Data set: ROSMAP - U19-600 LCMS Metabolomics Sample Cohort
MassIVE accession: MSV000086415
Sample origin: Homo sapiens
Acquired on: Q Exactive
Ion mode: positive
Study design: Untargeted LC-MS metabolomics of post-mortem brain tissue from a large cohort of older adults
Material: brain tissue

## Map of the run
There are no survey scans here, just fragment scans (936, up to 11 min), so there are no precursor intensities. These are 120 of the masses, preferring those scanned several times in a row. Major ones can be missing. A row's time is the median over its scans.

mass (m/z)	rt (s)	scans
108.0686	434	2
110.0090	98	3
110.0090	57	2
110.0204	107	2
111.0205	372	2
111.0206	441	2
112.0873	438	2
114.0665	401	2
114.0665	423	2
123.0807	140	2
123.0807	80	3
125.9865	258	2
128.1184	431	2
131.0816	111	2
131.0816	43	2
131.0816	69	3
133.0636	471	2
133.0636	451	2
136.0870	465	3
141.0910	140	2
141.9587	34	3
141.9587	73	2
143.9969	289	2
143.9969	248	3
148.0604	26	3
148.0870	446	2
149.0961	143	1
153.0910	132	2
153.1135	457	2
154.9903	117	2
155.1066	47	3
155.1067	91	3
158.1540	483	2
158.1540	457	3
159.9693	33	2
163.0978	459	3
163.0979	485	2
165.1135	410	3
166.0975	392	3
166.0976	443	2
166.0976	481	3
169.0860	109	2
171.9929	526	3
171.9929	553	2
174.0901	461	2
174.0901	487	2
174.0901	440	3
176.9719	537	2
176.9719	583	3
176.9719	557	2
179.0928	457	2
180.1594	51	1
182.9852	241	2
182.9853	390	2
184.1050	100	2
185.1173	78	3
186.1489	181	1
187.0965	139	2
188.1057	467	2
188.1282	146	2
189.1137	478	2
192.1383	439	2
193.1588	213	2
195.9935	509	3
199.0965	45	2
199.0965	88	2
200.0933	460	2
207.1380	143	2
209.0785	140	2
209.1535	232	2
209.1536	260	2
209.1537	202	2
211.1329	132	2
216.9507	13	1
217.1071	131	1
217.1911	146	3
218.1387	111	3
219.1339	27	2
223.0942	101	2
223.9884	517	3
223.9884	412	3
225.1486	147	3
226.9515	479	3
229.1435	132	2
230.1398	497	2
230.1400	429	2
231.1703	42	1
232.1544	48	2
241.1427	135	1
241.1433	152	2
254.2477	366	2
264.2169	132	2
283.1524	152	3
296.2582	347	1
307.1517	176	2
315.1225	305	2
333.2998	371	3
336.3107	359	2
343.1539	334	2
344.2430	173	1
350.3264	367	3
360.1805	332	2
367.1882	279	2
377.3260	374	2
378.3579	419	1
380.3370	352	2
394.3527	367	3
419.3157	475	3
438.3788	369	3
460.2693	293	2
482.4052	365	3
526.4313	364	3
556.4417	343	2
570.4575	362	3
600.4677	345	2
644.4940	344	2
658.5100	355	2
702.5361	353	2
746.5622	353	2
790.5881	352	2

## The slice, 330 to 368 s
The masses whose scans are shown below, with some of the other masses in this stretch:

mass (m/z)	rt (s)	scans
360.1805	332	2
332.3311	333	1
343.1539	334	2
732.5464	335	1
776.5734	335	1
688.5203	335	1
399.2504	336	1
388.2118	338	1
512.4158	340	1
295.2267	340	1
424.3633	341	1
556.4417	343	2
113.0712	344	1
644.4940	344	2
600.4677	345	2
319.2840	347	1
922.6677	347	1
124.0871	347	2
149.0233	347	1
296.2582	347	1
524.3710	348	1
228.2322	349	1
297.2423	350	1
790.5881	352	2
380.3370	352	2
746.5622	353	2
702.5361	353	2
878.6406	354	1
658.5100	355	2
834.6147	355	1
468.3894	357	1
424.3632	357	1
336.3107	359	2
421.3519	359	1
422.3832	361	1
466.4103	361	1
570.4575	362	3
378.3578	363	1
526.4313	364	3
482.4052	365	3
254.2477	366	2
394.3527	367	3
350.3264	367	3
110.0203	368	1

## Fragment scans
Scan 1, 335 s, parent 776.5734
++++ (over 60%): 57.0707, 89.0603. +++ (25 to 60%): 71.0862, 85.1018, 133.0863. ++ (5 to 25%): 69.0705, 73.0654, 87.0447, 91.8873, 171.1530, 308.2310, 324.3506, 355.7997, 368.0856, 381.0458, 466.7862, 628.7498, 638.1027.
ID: C38H82NO14+; most likely C38H78O14 as [M+NH4]+. No structure assigned.
Chance of each structure for C38H78O14 [M+NH4]+:
- CCCCCCCCCCCCOCCOCCOCCOCCOCCOCCOCCOCCOCCOCCOCCOCCOCCO: 0.47
- other: 0.53
Peaks:
- 133.0863 = C6H13O3+
- 89.0603 = C4H9O2+
- 87.0447 = C4H7O2+
- 85.1018 = C6H13+
- 73.0654 = C4H9O+
- 71.0862 = C5H11+
- 69.0705 = C5H9+
- 57.0707 = C4H9+

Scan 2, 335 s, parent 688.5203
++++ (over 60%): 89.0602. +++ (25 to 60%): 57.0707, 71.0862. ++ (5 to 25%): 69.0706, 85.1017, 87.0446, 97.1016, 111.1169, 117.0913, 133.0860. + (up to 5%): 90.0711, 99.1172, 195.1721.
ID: [M+NH4]+ of C34H70O12; a weak lead is CCCCCCCCCCCCOCCOCCOCCOCCOCCOCCOCCOCCOCCOCCOCCO or something close to it.
Peaks:
- 133.0860 = C6H13O3+
- 117.0913 = C6H13O2+
- 111.1169 = C8H15+
- 99.1172 = C7H15+
- 97.1016 = C7H13+
- 89.0602 = C4H9O2+
- 87.0446 = C4H7O2+
- 85.1017 = C6H13+
- 71.0862 = C5H11+
- 69.0706 = C5H9+
- 57.0707 = C4H9+

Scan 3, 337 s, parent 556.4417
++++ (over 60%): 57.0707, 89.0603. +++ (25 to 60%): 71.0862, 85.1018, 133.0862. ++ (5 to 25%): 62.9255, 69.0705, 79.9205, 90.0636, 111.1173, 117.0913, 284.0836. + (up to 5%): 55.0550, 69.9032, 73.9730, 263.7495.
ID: Likely Octaethylene glycol monododecyl ether, CCCCCCCCCCCCOCCOCCOCCOCCOCCOCCOCCOCCO or a close isomer (C28H58O9, [M+NH4]+). Likely class: Organooxygen compounds.
Peaks:
- 133.0862 = C6H13O3+
- 117.0913 = C6H13O2+
- 111.1173 = C8H15+
- 89.0603 = C4H9O2+
- 85.1018 = C6H13+
- 71.0862 = C5H11+
- 69.0705 = C5H9+
- 57.0707 = C4H9+
- 55.0550 = C4H7+

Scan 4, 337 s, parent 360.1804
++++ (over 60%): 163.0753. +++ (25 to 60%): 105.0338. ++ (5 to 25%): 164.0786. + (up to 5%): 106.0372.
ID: Tentatively Di(propylene glycol) dibenzoate, CC(COCC(C)OC(=O)c1ccccc1)OC(=O)c1ccccc1 (C20H22O5, [M+NH4]+).
Chance of each structure for C20H22O5 [M+NH4]+:
- Di(propylene glycol) dibenzoate, CC(COCC(C)OC(=O)c1ccccc1)OC(=O)c1ccccc1: 0.63
- 2-(2-benzoyloxypropoxy)propyl benzoate, CC(COC(=O)c1ccccc1)OCC(C)OC(=O)c1ccccc1: 0.14
- 2-(1-benzoyloxypropan-2-yloxy)propyl benzoate, CC(COC(=O)c1ccccc1)OC(C)COC(=O)c1ccccc1: 0.06
- 3-(3-benzoyloxypropoxy)propyl benzoate, O=C(OCCCOCCCOC(=O)c1ccccc1)c1ccccc1: 0.04
- other: 0.13
Peaks:
- 163.0753 = C10H11O2+ (C10H15NO3 lost)
- 105.0338 = C7H5O+

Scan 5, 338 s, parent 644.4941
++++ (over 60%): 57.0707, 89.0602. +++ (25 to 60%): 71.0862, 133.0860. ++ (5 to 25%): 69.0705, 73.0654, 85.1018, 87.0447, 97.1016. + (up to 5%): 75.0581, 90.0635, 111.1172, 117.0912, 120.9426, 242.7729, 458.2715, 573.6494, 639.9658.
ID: [M+NH4]+ of C32H66O11; a weak lead is CCCCCCCCCCCCOCCOCCOCCOCCOCCOCCOCCOCCOCCOCCO or something close to it.
Peaks:
- 133.0860 = C6H13O3+
- 117.0912 = C6H13O2+
- 111.1172 = C8H15+
- 97.1016 = C7H13+
- 89.0602 = C4H9O2+
- 87.0447 = C4H7O2+
- 85.1018 = C6H13+
- 73.0654 = C4H9O+
- 71.0862 = C5H11+
- 69.0705 = C5H9+
- 57.0707 = C4H9+

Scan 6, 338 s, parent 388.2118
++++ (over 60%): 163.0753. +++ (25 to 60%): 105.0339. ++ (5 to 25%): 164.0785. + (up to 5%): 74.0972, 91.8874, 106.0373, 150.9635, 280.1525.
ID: Ion formula probably C22H30NO5+.
Peaks:
- 163.0753 = C10H11O2+
- 105.0339 = C7H5O+

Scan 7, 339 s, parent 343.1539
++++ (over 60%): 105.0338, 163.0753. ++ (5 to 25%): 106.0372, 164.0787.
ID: Appears at about the same time as scan 4, and together they fit one molecule, C20H22O5, as [M+NH4]+ there and [M+H]+ here. Tentatively Di(propylene glycol) dibenzoate, CC(COCC(C)OC(=O)c1ccccc1)OC(=O)c1ccccc1 (C20H22O5, [M+H]+).
Chance of each structure for C20H22O5 [M+H]+:
- Di(propylene glycol) dibenzoate, CC(COCC(C)OC(=O)c1ccccc1)OC(=O)c1ccccc1: 0.61
- 2-(2-benzoyloxypropoxy)propyl benzoate, CC(COC(=O)c1ccccc1)OCC(C)OC(=O)c1ccccc1: 0.11
- 3-(3-benzoyloxypropoxy)propyl benzoate, O=C(OCCCOCCCOC(=O)c1ccccc1)c1ccccc1: 0.10
- 2-(1-benzoyloxypropan-2-yloxy)propyl benzoate, CC(COC(=O)c1ccccc1)OC(C)COC(=O)c1ccccc1: 0.09
- other: 0.09
Peaks:
- 163.0753 = C10H11O2+ (C10H12O3 lost)
- 105.0338 = C7H5O+

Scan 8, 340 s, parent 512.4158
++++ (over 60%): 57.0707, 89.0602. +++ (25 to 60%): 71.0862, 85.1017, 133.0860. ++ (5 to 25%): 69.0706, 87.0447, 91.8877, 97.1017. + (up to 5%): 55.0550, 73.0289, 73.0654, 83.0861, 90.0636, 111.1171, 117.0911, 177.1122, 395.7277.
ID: [M+NH4]+ of C26H54O8; a weak lead is Dodecylheptaglycol, CCCCCCCCCCCCOCCOCCOCCOCCOCCOCCOCCO or something close to it.
Peaks:
- 177.1122 = C8H17O4+
- 133.0860 = C6H13O3+
- 97.1017 = C7H13+
- 89.0602 = C4H9O2+
- 87.0447 = C4H7O2+
- 85.1017 = C6H13+
- 83.0861 = C6H11+
- 71.0862 = C5H11+
- 69.0706 = C5H9+
- 57.0707 = C4H9+

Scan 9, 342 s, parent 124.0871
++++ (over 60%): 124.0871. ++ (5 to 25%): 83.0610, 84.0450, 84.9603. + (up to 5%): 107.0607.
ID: Ion formula probably C6H10N3+.

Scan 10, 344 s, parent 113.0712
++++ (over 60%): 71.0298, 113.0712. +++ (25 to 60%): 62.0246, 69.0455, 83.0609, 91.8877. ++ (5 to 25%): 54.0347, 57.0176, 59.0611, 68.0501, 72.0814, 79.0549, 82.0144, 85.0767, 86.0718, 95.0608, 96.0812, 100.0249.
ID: Ion formula probably C5H9N2O+. The call may need more than this one scan. Much of the strong signal is not assigned to this ion.

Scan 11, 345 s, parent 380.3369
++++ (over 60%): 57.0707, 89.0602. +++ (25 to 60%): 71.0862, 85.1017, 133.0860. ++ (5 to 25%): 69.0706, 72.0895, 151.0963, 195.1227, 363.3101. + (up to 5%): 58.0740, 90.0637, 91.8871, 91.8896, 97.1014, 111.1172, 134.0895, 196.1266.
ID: Likely 3,6,9,12-Tetraoxatetracosan-1-ol, CCCCCCCCCCCCOCCOCCOCCOCCO or a close isomer (C20H42O5, [M+NH4]+). Likely class: Organooxygen compounds.
Peaks:
- 195.1227 = C8H19O5+ (C12H27N lost)
- 151.0963 = C6H15O4+
- 97.1014 = C7H13+
- 85.1017 = C6H13+
- 71.0862 = C5H11+
- 69.0706 = C5H9+
- 57.0707 = C4H9+

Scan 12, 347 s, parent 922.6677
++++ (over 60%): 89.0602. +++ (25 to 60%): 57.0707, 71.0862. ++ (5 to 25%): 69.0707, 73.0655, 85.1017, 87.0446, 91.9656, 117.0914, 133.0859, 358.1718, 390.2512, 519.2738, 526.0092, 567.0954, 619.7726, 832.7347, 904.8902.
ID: [M+NH4]+ of C45H92O17; a weak lead is CCCCCCCCCCCCCOCCOCCOCCOCCOCCOCCOCCOCCOCCOCCOCCOCCOCCOCCOCCOCCO or something close to it.
Chance of each structure for C45H92O17 [M+NH4]+:
- CCCCCCCCCCCCCOCCOCCOCCOCCOCCOCCOCCOCCOCCOCCOCCOCCOCCOCCOCCOCCO: 0.33
- CC(C)CCCCCCCCCCOCCOCCOCCOCCOCCOCCOCCOCCOCCOCCOCCOCCOCCOCCOCCOCCO: 0.09
- other: 0.58
Peaks:
- 358.1718 = C13H28NO10+
- 133.0859 = C6H13O3+
- 117.0914 = C6H13O2+
- 89.0602 = C4H9O2+
- 87.0446 = C4H7O2+
- 85.1017 = C6H13+
- 73.0655 = C4H9O+
- 71.0862 = C5H11+
- 69.0707 = C5H9+
- 57.0707 = C4H9+

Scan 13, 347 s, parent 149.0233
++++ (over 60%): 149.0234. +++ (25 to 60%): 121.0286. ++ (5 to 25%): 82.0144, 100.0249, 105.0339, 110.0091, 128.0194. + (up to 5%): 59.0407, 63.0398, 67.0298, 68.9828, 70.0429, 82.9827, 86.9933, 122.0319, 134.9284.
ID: Ion formula C8H5O3+; adduct and structure open. This scan alone may not settle the call.

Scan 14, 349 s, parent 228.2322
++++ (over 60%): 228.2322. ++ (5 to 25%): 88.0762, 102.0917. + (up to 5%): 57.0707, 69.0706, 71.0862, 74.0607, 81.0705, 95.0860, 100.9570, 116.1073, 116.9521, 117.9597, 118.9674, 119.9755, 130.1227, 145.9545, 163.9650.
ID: Likely Tetradecanamide, CCCCCCCCCCCCCC(N)=O or a close isomer (C14H29NO, [M+H]+).
Peaks:
- 228.2322 = C14H30NO+ (precursor)
- 130.1227 = C7H16NO+ (C7H14 lost)
- 116.1073 = C6H14NO+ (C8H16 lost)
- 102.0917 = C5H12NO+ (C9H18 lost)
- 95.0860 = C7H11+
- 88.0762 = C4H10NO+ (C10H20 lost)
- 81.0705 = C6H9+
- 74.0607 = C3H8NO+ (C11H22 lost)
- 71.0862 = C5H11+ (C9H19NO lost)
- 69.0706 = C5H9+ (C9H21NO lost)
- 57.0707 = C4H9+ (C10H21NO lost)

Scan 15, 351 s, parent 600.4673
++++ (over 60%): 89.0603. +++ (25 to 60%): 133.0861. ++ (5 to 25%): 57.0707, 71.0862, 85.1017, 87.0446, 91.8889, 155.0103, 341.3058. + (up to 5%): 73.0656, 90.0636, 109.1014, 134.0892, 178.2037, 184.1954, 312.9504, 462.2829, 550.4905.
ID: Likely Polidocanol, CCCCCCCCCCCCOCCOCCOCCOCCOCCOCCOCCOCCOCCO or a close isomer (C30H62O10, [M+NH4]+). Likely class: Organooxygen compounds.
Peaks:
- 133.0861 = C6H13O3+
- 89.0603 = C4H9O2+
- 87.0446 = C4H7O2+
- 85.1017 = C6H13+
- 71.0862 = C5H11+
- 57.0707 = C4H9+

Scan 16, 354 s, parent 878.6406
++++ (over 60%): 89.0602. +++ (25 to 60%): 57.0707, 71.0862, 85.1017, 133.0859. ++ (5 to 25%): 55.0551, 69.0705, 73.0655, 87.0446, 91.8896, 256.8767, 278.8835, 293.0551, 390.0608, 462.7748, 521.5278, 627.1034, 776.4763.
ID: [M+NH4]+ of C43H88O16; a weak lead is CCCCCCCCCCCCCOCCOCCOCCOCCOCCOCCOCCOCCOCCOCCOCCOCCOCCOCCOCCO or something close to it.
Chance of each structure for C43H88O16 [M+NH4]+:
- CCCCCCCCCCCCCOCCOCCOCCOCCOCCOCCOCCOCCOCCOCCOCCOCCOCCOCCOCCO: 0.28
- CC(C)CCCCCCCCCCOCCOCCOCCOCCOCCOCCOCCOCCOCCOCCOCCOCCOCCOCCOCCO: 0.07
- other: 0.65
Peaks:
- 133.0859 = C6H13O3+
- 89.0602 = C4H9O2+
- 87.0446 = C4H7O2+
- 85.1017 = C6H13+
- 73.0655 = C4H9O+
- 71.0862 = C5H11+
- 69.0705 = C5H9+
- 57.0707 = C4H9+
- 55.0551 = C4H7+

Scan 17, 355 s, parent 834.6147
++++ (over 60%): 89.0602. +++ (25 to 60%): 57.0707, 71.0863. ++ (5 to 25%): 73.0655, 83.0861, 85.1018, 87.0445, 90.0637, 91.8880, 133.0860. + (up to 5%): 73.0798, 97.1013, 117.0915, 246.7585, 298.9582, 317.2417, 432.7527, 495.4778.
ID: C41H88NO15+; most likely C41H84O15 as [M+NH4]+. No structure assigned.
Chance of each structure for C41H84O15 [M+NH4]+:
- CCCCCCCCCCCCCOCCOCCOCCOCCOCCOCCOCCOCCOCCOCCOCCOCCOCCOCCO: 0.28
- CC(C)CCCCCCCCCCOCCOCCOCCOCCOCCOCCOCCOCCOCCOCCOCCOCCOCCOCCO: 0.06
- other: 0.66
Peaks:
- 133.0860 = C6H13O3+
- 97.1013 = C7H13+
- 89.0602 = C4H9O2+
- 87.0445 = C4H7O2+
- 85.1018 = C6H13+
- 83.0861 = C6H11+
- 73.0655 = C4H9O+
- 71.0863 = C5H11+
- 57.0707 = C4H9+

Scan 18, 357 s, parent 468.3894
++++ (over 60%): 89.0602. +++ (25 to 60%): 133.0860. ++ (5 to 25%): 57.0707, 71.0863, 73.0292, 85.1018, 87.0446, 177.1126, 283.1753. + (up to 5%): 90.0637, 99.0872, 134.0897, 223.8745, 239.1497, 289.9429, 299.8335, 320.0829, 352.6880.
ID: [M+NH4]+ of C24H50O7; a weak lead is Hexaethylene glycol monododecyl ether, CCCCCCCCCCCCOCCOCCOCCOCCOCCOCCO or something close to it. Likely class: Organooxygen compounds.
Peaks:
- 283.1753 = C12H27O7+ (C12H27N lost)
- 87.0446 = C4H7O2+
- 85.1018 = C6H13+
- 73.0292 = C3H5O2+
- 71.0863 = C5H11+
- 57.0707 = C4H9+

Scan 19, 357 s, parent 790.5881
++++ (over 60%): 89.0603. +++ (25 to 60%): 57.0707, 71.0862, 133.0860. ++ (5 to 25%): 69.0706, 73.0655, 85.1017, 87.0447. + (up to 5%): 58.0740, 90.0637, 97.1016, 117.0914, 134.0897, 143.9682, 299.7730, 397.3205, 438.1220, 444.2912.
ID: C39H84NO14+; most likely C39H80O14 as [M+NH4]+. No structure assigned. Likely class: Organooxygen compounds.
Chance of each structure for C39H80O14 [M+NH4]+:
- CCCCCCCCCCCCCOCCOCCOCCOCCOCCOCCOCCOCCOCCOCCOCCOCCOCCO: 0.26
- CC(C)CCCCCCCCCCOCCOCCOCCOCCOCCOCCOCCOCCOCCOCCOCCOCCOCCO: 0.05
- other: 0.69
Peaks:
- 133.0860 = C6H13O3+
- 117.0914 = C6H13O2+
- 89.0603 = C4H9O2+
- 87.0447 = C4H7O2+
- 85.1017 = C6H13+
- 73.0655 = C4H9O+
- 71.0862 = C5H11+
- 69.0706 = C5H9+
- 57.0707 = C4H9+

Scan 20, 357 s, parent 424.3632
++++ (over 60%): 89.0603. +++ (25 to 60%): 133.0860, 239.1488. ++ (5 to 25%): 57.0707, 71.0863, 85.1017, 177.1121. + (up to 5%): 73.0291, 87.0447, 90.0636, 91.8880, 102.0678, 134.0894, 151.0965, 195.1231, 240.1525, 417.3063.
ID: Likely Laureth-5, CCCCCCCCCCCCOCCOCCOCCOCCOCCO or a close isomer (C22H46O6, [M+NH4]+).
Chance of each structure for C22H46O6 [M+NH4]+:
- Laureth-5, CCCCCCCCCCCCOCCOCCOCCOCCOCCO: 0.49
- CCCCCCCCCCC(C)OCCOCCOCCOCCOCCO: 0.17
- CCCCCCCCCC(CC)OCCOCCOCCOCCOCCO: 0.09
- CCCCCCCC(CCCC)OCCOCCOCCOCCOCCO: 0.04
- other: 0.21
Peaks:
- 239.1488 = C10H23O6+ (C12H27N lost)
- 85.1017 = C6H13+
- 71.0863 = C5H11+
- 57.0707 = C4H9+

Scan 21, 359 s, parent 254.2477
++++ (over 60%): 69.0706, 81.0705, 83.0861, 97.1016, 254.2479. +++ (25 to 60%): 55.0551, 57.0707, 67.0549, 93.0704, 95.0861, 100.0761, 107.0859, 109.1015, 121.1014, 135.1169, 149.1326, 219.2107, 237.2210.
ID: C16H32NO+; most likely C16H31NO as [M+H]+. No structure assigned.
Peaks:
- 254.2479 = C16H32NO+ (precursor)
- 237.2210 = C16H29O+ (NH3 lost)
- 219.2107 = C16H27+ (H2O + NH3 lost)
- 135.1169 = C10H15+
- 121.1014 = C9H13+
- 109.1015 = C8H13+ (C8H19NO lost)
- 107.0859 = C8H11+
- 100.0761 = C5H10NO+ (C11H22 lost)
- 97.1016 = C7H13+ (C9H19NO lost)
- 95.0861 = C7H11+ (C9H21NO lost)
- 93.0704 = C7H9+
- 83.0861 = C6H11+ (C10H21NO lost)
- 81.0705 = C6H9+ (C10H23NO lost)
- 69.0706 = C5H9+ (C11H23NO lost)
- 67.0549 = C5H7+ (C11H25NO lost)
- 57.0707 = C4H9+ (C12H23NO lost)
- 55.0551 = C4H7+ (C12H25NO lost)

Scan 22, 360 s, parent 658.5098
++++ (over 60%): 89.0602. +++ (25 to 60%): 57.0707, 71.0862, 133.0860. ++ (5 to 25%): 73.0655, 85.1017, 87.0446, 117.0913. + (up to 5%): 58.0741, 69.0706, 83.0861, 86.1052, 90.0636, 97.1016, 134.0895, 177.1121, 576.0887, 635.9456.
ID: [M+NH4]+ of C33H68O11; a weak lead is C13-Alcohol-10-ethoxylate, CCCCCCCCCCCCCOCCOCCOCCOCCOCCOCCOCCOCCOCCOCCO or something close to it.
Chance of each structure for C33H68O11 [M+NH4]+:
- C13-Alcohol-10-ethoxylate, CCCCCCCCCCCCCOCCOCCOCCOCCOCCOCCOCCOCCOCCOCCO: 0.38
- CC(C)CCCCCCCCCCOCCOCCOCCOCCOCCOCCOCCOCCOCCOCCO: 0.04
- other: 0.58
Peaks:
- 133.0860 = C6H13O3+
- 117.0913 = C6H13O2+
- 89.0602 = C4H9O2+
- 87.0446 = C4H7O2+
- 85.1017 = C6H13+
- 73.0655 = C4H9O+
- 71.0862 = C5H11+
- 69.0706 = C5H9+
- 57.0707 = C4H9+

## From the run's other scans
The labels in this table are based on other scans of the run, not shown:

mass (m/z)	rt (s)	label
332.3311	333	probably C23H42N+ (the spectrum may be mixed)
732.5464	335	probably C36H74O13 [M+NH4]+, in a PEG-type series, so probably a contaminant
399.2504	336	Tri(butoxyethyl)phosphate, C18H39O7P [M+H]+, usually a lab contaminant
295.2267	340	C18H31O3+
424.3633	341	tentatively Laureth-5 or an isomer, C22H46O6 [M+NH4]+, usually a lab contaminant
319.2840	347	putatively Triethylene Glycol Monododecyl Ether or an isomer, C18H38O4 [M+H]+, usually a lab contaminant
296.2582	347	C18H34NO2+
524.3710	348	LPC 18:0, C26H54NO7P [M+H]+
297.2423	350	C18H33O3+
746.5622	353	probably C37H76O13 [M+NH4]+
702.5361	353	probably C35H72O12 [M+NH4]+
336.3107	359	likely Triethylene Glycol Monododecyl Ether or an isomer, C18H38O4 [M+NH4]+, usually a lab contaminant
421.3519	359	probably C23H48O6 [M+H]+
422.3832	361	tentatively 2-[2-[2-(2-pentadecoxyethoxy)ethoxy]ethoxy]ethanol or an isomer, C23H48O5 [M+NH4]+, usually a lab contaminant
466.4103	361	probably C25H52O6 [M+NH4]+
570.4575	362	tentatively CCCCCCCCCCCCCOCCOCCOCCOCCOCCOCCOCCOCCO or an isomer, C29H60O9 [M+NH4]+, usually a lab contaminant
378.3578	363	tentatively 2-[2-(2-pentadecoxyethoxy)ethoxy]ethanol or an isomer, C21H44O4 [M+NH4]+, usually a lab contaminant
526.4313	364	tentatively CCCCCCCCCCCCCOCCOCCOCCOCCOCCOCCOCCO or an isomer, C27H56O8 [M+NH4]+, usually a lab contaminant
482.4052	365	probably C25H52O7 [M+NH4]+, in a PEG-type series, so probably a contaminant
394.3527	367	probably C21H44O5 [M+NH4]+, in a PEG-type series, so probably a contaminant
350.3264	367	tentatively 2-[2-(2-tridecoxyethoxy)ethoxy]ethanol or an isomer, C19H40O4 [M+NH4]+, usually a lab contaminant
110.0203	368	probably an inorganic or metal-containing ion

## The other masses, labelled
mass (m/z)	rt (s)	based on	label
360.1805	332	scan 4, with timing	probably [M+NH4]+ of the molecule that gives 343.1539 (tentatively Di(propylene glycol) dibenzoate), usually a lab contaminant
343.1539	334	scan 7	tentatively Di(propylene glycol) dibenzoate, C20H22O5 [M+H]+, usually a lab contaminant
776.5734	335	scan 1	probably C38H78O14 [M+NH4]+, in a PEG-type series, so probably a contaminant
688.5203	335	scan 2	tentatively CCCCCCCCCCCCOCCOCCOCCOCCOCCOCCOCCOCCOCCOCCOCCO or an isomer, C34H70O12 [M+NH4]+, usually a lab contaminant
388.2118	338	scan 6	tentatively C22H30NO5+
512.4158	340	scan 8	tentatively Dodecylheptaglycol or an isomer, C26H54O8 [M+NH4]+, usually a lab contaminant
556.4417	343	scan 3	likely Octaethylene glycol monododecyl ether or an isomer, C28H58O9 [M+NH4]+, usually a lab contaminant
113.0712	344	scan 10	tentatively C5H9N2O+ (the spectrum may be mixed)
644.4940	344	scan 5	tentatively CCCCCCCCCCCCOCCOCCOCCOCCOCCOCCOCCOCCOCCOCCO or an isomer, C32H66O11 [M+NH4]+, usually a lab contaminant
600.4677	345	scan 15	likely Polidocanol or an isomer, C30H62O10 [M+NH4]+, usually a lab contaminant
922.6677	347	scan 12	tentatively CCCCCCCCCCCCCOCCOCCOCCOCCOCCOCCOCCOCCOCCOCCOCCOCCOCCOCCOCCOCCO or an isomer, C45H92O17 [M+NH4]+, usually a lab contaminant
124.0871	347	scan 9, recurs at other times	tentatively C6H10N3+ (perhaps background, or a peak's tail)
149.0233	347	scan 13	probably C8H5O3+
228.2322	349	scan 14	likely Tetradecanamide or an isomer, C14H29NO [M+H]+, usually a lab contaminant
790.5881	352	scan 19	probably C39H80O14 [M+NH4]+
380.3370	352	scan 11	likely 3,6,9,12-Tetraoxatetracosan-1-ol or an isomer, C20H42O5 [M+NH4]+, usually a lab contaminant
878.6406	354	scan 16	tentatively CCCCCCCCCCCCCOCCOCCOCCOCCOCCOCCOCCOCCOCCOCCOCCOCCOCCOCCOCCO or an isomer, C43H88O16 [M+NH4]+, usually a lab contaminant
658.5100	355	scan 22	tentatively C13-Alcohol-10-ethoxylate or an isomer, C33H68O11 [M+NH4]+, usually a lab contaminant
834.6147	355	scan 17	probably C41H84O15 [M+NH4]+
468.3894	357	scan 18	tentatively Hexaethylene glycol monododecyl ether or an isomer, C24H50O7 [M+NH4]+, usually a lab contaminant
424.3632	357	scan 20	likely Laureth-5 or an isomer, C22H46O6 [M+NH4]+, usually a lab contaminant
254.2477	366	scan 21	probably C16H31NO [M+H]+

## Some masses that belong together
- At 334 s, 2 masses probably come from one molecule, tentatively Di(propylene glycol) dibenzoate (C20H22O5), usually a lab contaminant: 343.1539 [M+H]+ and 360.1805 [M+NH4]+.